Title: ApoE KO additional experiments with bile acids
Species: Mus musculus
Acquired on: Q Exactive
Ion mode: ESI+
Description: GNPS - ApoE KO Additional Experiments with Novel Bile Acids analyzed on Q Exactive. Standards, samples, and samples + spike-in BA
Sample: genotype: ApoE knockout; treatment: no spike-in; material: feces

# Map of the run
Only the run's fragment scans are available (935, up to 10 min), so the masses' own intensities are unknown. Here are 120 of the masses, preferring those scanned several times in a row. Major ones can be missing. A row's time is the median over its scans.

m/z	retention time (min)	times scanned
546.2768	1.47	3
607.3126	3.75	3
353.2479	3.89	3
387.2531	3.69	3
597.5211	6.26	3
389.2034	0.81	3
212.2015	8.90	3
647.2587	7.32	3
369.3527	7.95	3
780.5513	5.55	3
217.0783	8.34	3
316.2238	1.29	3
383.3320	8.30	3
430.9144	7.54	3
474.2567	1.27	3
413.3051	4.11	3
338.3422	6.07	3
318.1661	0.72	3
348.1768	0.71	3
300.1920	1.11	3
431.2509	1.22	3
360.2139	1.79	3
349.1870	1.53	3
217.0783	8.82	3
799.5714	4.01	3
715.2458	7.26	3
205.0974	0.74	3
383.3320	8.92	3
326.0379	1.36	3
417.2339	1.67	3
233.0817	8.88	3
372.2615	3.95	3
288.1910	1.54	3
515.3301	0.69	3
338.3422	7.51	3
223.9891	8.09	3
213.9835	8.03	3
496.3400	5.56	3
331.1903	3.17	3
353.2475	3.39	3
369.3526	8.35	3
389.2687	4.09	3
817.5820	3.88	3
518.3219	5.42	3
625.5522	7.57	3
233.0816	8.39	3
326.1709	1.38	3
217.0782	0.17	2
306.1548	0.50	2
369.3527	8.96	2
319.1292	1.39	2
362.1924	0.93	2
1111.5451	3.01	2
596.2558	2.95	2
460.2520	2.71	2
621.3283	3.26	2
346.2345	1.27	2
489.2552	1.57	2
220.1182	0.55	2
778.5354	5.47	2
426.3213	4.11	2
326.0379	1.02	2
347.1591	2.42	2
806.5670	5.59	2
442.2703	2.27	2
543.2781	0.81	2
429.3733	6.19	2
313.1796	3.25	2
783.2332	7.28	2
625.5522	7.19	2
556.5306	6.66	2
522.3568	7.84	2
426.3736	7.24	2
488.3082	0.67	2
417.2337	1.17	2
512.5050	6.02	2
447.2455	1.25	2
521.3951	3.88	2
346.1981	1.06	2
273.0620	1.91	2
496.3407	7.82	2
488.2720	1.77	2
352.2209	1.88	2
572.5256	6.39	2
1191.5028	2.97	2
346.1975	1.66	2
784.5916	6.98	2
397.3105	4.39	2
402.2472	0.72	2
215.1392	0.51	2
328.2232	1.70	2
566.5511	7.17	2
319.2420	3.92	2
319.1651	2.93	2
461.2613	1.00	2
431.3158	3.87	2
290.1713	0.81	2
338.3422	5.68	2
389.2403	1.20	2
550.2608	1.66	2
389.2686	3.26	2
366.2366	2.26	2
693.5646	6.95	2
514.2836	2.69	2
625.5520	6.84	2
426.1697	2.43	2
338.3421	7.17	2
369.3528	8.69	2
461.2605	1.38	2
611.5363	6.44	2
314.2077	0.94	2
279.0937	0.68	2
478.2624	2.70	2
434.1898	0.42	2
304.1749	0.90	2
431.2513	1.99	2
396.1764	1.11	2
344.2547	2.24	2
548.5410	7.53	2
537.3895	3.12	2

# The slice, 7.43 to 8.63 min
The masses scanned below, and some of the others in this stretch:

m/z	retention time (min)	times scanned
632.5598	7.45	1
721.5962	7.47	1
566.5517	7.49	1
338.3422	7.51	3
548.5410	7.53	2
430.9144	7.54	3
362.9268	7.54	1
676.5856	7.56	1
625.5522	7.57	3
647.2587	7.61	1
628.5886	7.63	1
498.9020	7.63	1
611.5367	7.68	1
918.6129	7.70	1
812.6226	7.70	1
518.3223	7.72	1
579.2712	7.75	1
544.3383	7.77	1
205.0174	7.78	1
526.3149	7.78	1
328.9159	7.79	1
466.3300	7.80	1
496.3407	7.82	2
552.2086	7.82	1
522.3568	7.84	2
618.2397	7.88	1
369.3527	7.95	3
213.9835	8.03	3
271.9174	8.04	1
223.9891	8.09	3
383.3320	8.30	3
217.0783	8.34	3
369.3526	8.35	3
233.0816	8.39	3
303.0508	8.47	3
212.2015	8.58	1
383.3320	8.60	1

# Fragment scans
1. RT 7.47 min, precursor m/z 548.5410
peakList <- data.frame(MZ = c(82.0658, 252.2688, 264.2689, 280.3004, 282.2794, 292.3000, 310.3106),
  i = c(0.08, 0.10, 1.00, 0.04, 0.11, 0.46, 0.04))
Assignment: Lipid: Cer 36:1;O2 (C36H71NO3, [M+H-H2O]+).
Peaks:
  310.3106 = C20H40NO+
  292.3000 = C20H38N+
  282.2794 = C18H36NO+
  280.3004 = C19H38N+
  264.2689 = C18H34N+
  252.2688 = C17H34N+
  82.0658 = C5H8N+

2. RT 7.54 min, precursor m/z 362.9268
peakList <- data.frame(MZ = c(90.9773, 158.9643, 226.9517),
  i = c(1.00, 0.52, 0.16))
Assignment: Likely salt cluster ion. Estimated probability 0.94.

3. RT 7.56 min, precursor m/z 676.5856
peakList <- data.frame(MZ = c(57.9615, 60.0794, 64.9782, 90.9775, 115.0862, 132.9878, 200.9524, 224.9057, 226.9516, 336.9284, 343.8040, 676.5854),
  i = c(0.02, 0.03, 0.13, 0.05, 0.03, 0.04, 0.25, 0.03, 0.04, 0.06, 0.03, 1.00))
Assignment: Likely inorganic or metal-containing ion. Estimated probability 0.65.

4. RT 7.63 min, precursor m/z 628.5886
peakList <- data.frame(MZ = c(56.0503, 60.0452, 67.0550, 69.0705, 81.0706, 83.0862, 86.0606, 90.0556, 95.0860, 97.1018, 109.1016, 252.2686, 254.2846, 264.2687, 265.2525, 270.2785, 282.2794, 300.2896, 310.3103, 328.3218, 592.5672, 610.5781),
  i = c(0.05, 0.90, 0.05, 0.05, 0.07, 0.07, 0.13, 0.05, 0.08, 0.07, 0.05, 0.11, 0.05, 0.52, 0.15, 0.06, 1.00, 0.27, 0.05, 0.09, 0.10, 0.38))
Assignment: Ion C38H78NO5+, likely [M+H]+ of C38H77NO5; structure open. Estimated probability 0.99. Likely class: Sphingolipids.
Peaks:
  610.5781 = C38H76NO4+
  592.5672 = C38H74NO3+
  328.3218 = C20H42NO2+
  310.3103 = C20H40NO+
  300.2896 = C18H38NO2+
  282.2794 = C18H36NO+
  265.2525 = C18H33O+
  264.2687 = C18H34N+
  254.2846 = C17H36N+
  252.2686 = C17H34N+
  109.1016 = C8H13+
  97.1018 = C7H13+
  95.0860 = C7H11+
  90.0556 = C3H8NO2+
  86.0606 = C4H8NO+
  83.0862 = C6H11+
  81.0706 = C6H9+
  69.0705 = C5H9+
  67.0550 = C5H7+
  60.0452 = C2H6NO+
  56.0503 = C3H6N+

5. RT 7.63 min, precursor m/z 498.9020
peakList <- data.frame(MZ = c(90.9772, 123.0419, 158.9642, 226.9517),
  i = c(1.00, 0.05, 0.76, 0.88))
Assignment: Likely salt cluster ion. Estimated probability 0.96.

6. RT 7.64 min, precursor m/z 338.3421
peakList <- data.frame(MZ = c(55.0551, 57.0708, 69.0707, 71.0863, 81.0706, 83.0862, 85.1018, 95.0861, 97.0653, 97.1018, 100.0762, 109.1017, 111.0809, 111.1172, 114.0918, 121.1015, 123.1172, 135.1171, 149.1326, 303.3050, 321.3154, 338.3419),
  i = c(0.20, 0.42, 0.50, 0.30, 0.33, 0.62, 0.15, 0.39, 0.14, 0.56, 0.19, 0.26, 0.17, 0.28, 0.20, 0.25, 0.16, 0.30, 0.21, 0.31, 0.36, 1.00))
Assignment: Ion C22H44NO+, likely [M+H]+ of C22H43NO; structure open. Estimated probability 0.95. Likely class: Fatty Acyls.
Peaks:
  338.3419 = precursor
  321.3154 = C22H41O+
  303.3050 = C22H39+
  149.1326 = C11H17+
  135.1171 = C10H15+
  123.1172 = C9H15+
  121.1015 = C9H13+
  114.0918 = C6H12NO+
  111.1172 = C8H15+
  111.0809 = C7H11O+
  109.1017 = C8H13+
  100.0762 = C5H10NO+
  97.1018 = C7H13+
  97.0653 = C6H9O+
  95.0861 = C7H11+
  85.1018 = C6H13+
  83.0862 = C6H11+
  81.0706 = C6H9+
  71.0863 = C5H11+
  69.0707 = C5H9+
  57.0708 = C4H9+
  55.0551 = C4H7+

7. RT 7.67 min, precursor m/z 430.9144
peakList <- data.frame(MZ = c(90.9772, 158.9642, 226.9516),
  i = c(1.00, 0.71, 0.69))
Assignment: Likely salt cluster ion. Estimated probability 0.84.

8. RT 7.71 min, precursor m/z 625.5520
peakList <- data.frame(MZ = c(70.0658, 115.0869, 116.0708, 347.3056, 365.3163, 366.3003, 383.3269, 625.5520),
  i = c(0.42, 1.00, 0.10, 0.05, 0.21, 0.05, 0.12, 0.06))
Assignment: Ion C37H73N2O5+, likely [M+H]+ of C37H72N2O5; structure open. Estimated probability 0.99. Likely class: Carboxylic acids and derivatives.
Possible structures for C37H72N2O5 [M+H]+ (probability):
  Ornithine-containing lipid, CC(C)CCCCCCCCCCCC(=O)OC(CCCCCCCCCCCC(C)C)CC(=O)NC(CCCN)C(=O)O: 0.19
  CCCCCCCCCCCCCCC(CC(=O)NC(CCCN)C(=O)O)OC(=O)CCCCCCCCCCCC(C)C (in silico): 0.05
  other: 0.76
Peaks:
  625.5520 = precursor
  383.3269 = C22H43N2O3+
  366.3003 = C22H40NO3+
  365.3163 = C22H41N2O2+
  116.0708 = C5H10NO2+
  115.0869 = C5H11N2O+
  70.0658 = C4H8N+

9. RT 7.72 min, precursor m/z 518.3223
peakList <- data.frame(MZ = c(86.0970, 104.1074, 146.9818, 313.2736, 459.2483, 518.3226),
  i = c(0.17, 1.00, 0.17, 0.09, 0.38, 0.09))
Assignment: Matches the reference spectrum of LPC 16:0: C24H50NO7P, ion [M+Na]+. Compound class: lysophosphatidylcholine.
Peaks:
  518.3226 = precursor
  459.2483 = C21H41NaO7P+
  313.2736 = C19H37O3+
  146.9818 = C2H5NaO4P+
  104.1074 = C5H14NO+
  86.0970 = C5H12N+

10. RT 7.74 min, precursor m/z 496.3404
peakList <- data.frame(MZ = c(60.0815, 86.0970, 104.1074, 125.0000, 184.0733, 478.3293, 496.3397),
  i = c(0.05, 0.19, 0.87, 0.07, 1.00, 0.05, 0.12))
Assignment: lysophosphatidylcholine; LPC 16:0; C24H50NO7P; [M+H]+. The spectrum gives chain length, not branching or attachment site.
Peaks:
  496.3397 = precursor
  478.3293 = C24H49NO6P+
  184.0733 = C5H15NO4P+
  125.0000 = C2H6O4P+
  104.1074 = C5H14NO+
  86.0970 = C5H12N+
  60.0815 = C3H10N+

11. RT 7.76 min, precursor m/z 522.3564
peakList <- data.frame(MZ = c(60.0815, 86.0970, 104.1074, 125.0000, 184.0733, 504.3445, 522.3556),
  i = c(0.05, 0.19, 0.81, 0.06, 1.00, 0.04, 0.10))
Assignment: LPC 18:1, C26H52NO7P, [M+H]+; lysophosphatidylcholine by its class-specific fragments.
Peaks:
  522.3556 = precursor
  504.3445 = C26H51NO6P+
  184.0733 = C5H15NO4P+
  125.0000 = C2H6O4P+
  104.1074 = C5H14NO+
  86.0970 = C5H12N+
  60.0815 = C3H10N+

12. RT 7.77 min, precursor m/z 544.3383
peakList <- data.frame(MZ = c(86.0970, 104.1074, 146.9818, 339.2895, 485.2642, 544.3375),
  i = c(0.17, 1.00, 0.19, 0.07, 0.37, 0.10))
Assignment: Comes out with scan 11, and together they fit one molecule, C26H52NO7P, as [M+H]+ there and [M+Na]+ here. C26H52NO7P, seen as [M+Na]+: LPC 18:1. Belongs to lysophosphatidylcholine.
Peaks:
  544.3375 = precursor
  485.2642 = C23H43NaO7P+
  339.2895 = C21H39O3+
  146.9818 = C2H5NaO4P+
  104.1074 = C5H14NO+
  86.0970 = C5H12N+

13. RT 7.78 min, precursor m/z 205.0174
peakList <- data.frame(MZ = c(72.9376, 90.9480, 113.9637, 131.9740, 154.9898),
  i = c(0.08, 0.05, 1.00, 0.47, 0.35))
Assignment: Likely inorganic or metal-containing ion. Estimated probability 0.80.

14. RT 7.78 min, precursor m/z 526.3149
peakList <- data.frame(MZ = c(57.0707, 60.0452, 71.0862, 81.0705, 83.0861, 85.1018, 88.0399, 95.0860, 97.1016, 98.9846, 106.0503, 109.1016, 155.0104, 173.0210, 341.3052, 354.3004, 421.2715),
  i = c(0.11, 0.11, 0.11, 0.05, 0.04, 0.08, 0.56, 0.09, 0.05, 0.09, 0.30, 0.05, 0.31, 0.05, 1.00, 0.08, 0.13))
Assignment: Tentatively the lipid LPS 18:0 (C24H48NO9P, [M+H]+). Estimated probability 0.70.
Peaks:
  421.2715 = C21H42O6P+
  354.3004 = C21H40NO3+
  341.3052 = C21H41O3+
  173.0210 = C3H10O6P+
  155.0104 = C3H8O5P+
  109.1016 = C8H13+
  106.0503 = C3H8NO3+
  98.9846 = H4O4P+
  97.1016 = C7H13+
  95.0860 = C7H11+
  88.0399 = C3H6NO2+
  85.1018 = C6H13+
  83.0861 = C6H11+
  81.0705 = C6H9+
  71.0862 = C5H11+
  60.0452 = C2H6NO+
  57.0707 = C4H9+

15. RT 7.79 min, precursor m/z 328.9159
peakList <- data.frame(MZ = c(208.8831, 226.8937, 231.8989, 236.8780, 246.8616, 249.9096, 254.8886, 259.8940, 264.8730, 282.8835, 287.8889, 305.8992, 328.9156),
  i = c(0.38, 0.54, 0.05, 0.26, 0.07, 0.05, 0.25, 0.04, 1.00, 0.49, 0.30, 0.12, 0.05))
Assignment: Likely inorganic or metal-containing ion. Estimated probability 0.80.

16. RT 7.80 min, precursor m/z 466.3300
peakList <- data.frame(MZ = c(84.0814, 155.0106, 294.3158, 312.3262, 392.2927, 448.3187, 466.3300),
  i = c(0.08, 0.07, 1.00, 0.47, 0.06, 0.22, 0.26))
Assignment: Ion C23H49NO6P+, likely [M+H]+ of C23H48NO6P; structure open. Estimated probability 0.97. Likely class: Glycerophospholipids.
Peaks:
  466.3300 = precursor
  448.3187 = C23H47NO5P+
  392.2927 = C20H43NO4P+
  312.3262 = C20H42NO+
  294.3158 = C20H40N+
  155.0106 = C3H8O5P+
  84.0814 = C5H10N+

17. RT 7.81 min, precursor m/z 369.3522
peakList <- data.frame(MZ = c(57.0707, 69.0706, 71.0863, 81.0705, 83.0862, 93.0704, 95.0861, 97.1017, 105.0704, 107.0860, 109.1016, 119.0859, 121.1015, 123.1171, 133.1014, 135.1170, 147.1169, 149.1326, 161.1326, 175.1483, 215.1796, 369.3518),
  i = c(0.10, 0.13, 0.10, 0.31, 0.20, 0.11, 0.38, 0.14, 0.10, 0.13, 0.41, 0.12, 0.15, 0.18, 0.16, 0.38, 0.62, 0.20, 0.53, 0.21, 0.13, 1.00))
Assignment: Composition C27H45+; not identified further. Estimated probability 1.00. Likely class: Steroids and steroid derivatives.
Peaks:
  369.3518 = precursor
  215.1796 = C16H23+
  175.1483 = C13H19+
  161.1326 = C12H17+
  149.1326 = C11H17+
  147.1169 = C11H15+
  135.1170 = C10H15+
  133.1014 = C10H13+
  123.1171 = C9H15+
  121.1015 = C9H13+
  119.0859 = C9H11+
  109.1016 = C8H13+
  107.0860 = C8H11+
  105.0704 = C8H9+
  97.1017 = C7H13+
  95.0861 = C7H11+
  93.0704 = C7H9+
  83.0862 = C6H11+
  81.0705 = C6H9+
  71.0863 = C5H11+
  69.0706 = C5H9+
  57.0707 = C4H9+

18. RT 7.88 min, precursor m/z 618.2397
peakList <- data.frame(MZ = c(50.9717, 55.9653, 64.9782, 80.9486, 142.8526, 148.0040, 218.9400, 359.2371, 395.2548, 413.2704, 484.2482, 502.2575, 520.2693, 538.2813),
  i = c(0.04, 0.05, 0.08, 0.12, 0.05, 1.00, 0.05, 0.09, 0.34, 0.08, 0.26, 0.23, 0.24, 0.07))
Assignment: Tentatively 3-Sulfocholyltaurine, CC(CCC(=O)NCCS(=O)(=O)O)C1CCC2C3C(O)CC4CC(OS(=O)(=O)O)CCC4(C)C3CC(O)C12C or a related isomer (C26H45NO10S2, [M+Na]+). Estimated probability 0.51.
Possible structures for C26H45NO10S2 [M+Na]+ (probability):
  3-Sulfocholyltaurine, CC(CCC(=O)NCCS(=O)(=O)O)C1CCC2C3C(O)CC4CC(OS(=O)(=O)O)CCC4(C)C3CC(O)C12C: 0.14
  CC(CCC(=O)NCCS(=O)(=O)O)C1CCC2C3C(OS(=O)(=O)O)CC4CC(O)CCC4(C)C3CC(O)C12C: 0.09
  CC(CCC(=O)NCCS(=O)(=O)O)C1CCC2C3C(OS(=O)(=O)O)C(O)C4CC(O)CCC4(C)C3CCC12C: 0.07
  other: 0.70
Peaks:
  538.2813 = C26H45NNaO7S+
  413.2704 = C21H42NaO4S+
  359.2371 = C21H36NaOS+
  218.9400 = C4H4NaO5S2+

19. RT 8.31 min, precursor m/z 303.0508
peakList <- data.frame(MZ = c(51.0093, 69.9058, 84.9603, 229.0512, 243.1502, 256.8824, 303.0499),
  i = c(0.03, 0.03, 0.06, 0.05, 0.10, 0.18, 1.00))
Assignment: Likely inorganic or metal-containing ion. A better scan would help confirm this. Estimated probability 0.78.

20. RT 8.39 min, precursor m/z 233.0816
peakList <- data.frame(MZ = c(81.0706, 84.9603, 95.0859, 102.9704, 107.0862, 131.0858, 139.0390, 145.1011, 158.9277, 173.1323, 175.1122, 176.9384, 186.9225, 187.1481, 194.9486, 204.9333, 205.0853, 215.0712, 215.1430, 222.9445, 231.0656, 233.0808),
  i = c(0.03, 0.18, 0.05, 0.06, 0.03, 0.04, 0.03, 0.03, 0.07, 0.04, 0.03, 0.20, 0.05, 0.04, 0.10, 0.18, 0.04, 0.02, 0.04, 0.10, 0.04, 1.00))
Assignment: Precursor loses H2O to 215.0712. By mass alone: 145.1011 C11H13+, 139.0390 C7H7O3+, 131.0858 C10H11+, 107.0862 C8H11+, 95.0859 C7H11+, 81.0706 C6H9+. Formula: undetermined. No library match.

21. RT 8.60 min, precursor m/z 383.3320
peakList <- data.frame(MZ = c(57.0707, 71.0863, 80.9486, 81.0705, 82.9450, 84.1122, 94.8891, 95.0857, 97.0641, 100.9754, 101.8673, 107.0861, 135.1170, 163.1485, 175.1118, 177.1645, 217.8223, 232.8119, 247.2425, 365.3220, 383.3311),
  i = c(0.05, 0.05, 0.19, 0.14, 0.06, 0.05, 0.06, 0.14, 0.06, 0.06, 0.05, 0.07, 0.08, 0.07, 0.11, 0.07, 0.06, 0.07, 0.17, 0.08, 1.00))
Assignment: Best ion formula, uncertain: C27H43O+. Estimated probability 0.69.
Possible structures for C27H42O [M+H]+ (probability):
  Cholest-4,6-Dien-3-One, CC(C)CCCC(C)C1CCC2C3C=CC4=CC(=O)CCC4(C)C3CCC12C: 0.12
  3,5-cholestadien-7-one, CC(C)CCCC(C)C1CCC2C3C(=O)C=C4C=CCCC4(C)C3CCC12C: 0.07
  other: 0.81
Peaks:
  383.3311 = precursor
  365.3220 = C27H41+
  247.2425 = C18H31+
  177.1645 = C13H21+
  175.1118 = C12H15O+
  163.1485 = C12H19+
  135.1170 = C10H15+
  107.0861 = C8H11+
  97.0641 = C6H9O+
  95.0857 = C7H11+
  81.0705 = C6H9+
  71.0863 = C5H11+
  57.0707 = C4H9+

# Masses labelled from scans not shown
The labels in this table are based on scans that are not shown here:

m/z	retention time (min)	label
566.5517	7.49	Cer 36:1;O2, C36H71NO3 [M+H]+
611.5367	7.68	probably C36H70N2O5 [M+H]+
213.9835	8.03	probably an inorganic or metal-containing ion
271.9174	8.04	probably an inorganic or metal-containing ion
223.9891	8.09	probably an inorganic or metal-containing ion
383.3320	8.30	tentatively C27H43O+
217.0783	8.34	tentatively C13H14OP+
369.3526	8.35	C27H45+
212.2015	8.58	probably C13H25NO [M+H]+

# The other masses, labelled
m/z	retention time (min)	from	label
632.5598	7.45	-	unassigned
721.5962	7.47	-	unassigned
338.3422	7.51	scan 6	probably C22H43NO [M+H]+
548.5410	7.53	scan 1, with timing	probably [M+H-H2O]+ of the molecule that gives 566.5517 (Cer 36:1;O2)
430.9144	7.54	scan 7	probably a salt cluster ion
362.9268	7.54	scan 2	probably a salt cluster ion
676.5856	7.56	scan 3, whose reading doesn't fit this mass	unassigned
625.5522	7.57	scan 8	probably C37H72N2O5 [M+H]+
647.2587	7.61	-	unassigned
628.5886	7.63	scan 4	probably C38H77NO5 [M+H]+
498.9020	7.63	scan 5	probably a salt cluster ion
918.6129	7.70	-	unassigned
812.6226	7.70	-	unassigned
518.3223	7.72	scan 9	putatively LPC 16:0, C24H50NO7P [M+Na]+
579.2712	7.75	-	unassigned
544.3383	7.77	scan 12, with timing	probably [M+Na]+ of the molecule that gives 522.3568 (LPC 18:1)
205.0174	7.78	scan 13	probably an inorganic or metal-containing ion
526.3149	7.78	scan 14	tentatively LPS 18:0, C24H48NO9P [M+H]+
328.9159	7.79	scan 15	probably an inorganic or metal-containing ion
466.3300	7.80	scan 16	probably C23H48NO6P [M+H]+
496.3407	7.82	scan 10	LPC 16:0, C24H50NO7P [M+H]+
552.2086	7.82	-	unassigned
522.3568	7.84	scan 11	LPC 18:1, C26H52NO7P [M+H]+
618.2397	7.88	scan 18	tentatively 3-Sulfocholyltaurine or an isomer, C26H45NO10S2 [M+Na]+
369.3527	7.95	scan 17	C27H45+
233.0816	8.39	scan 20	unassigned
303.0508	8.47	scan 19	probably an inorganic or metal-containing ion
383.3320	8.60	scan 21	tentatively C27H43O+

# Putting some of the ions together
- At 7.49 min, 2 masses probably come from one molecule, Cer 36:1;O2 (C36H71NO3): 566.5517 [M+H]+ and 548.5410 [M+H-H2O]+.
- At 7.84 min, 2 masses probably come from one molecule, LPC 18:1 (C26H52NO7P): 522.3568 [M+H]+ and 544.3383 [M+Na]+.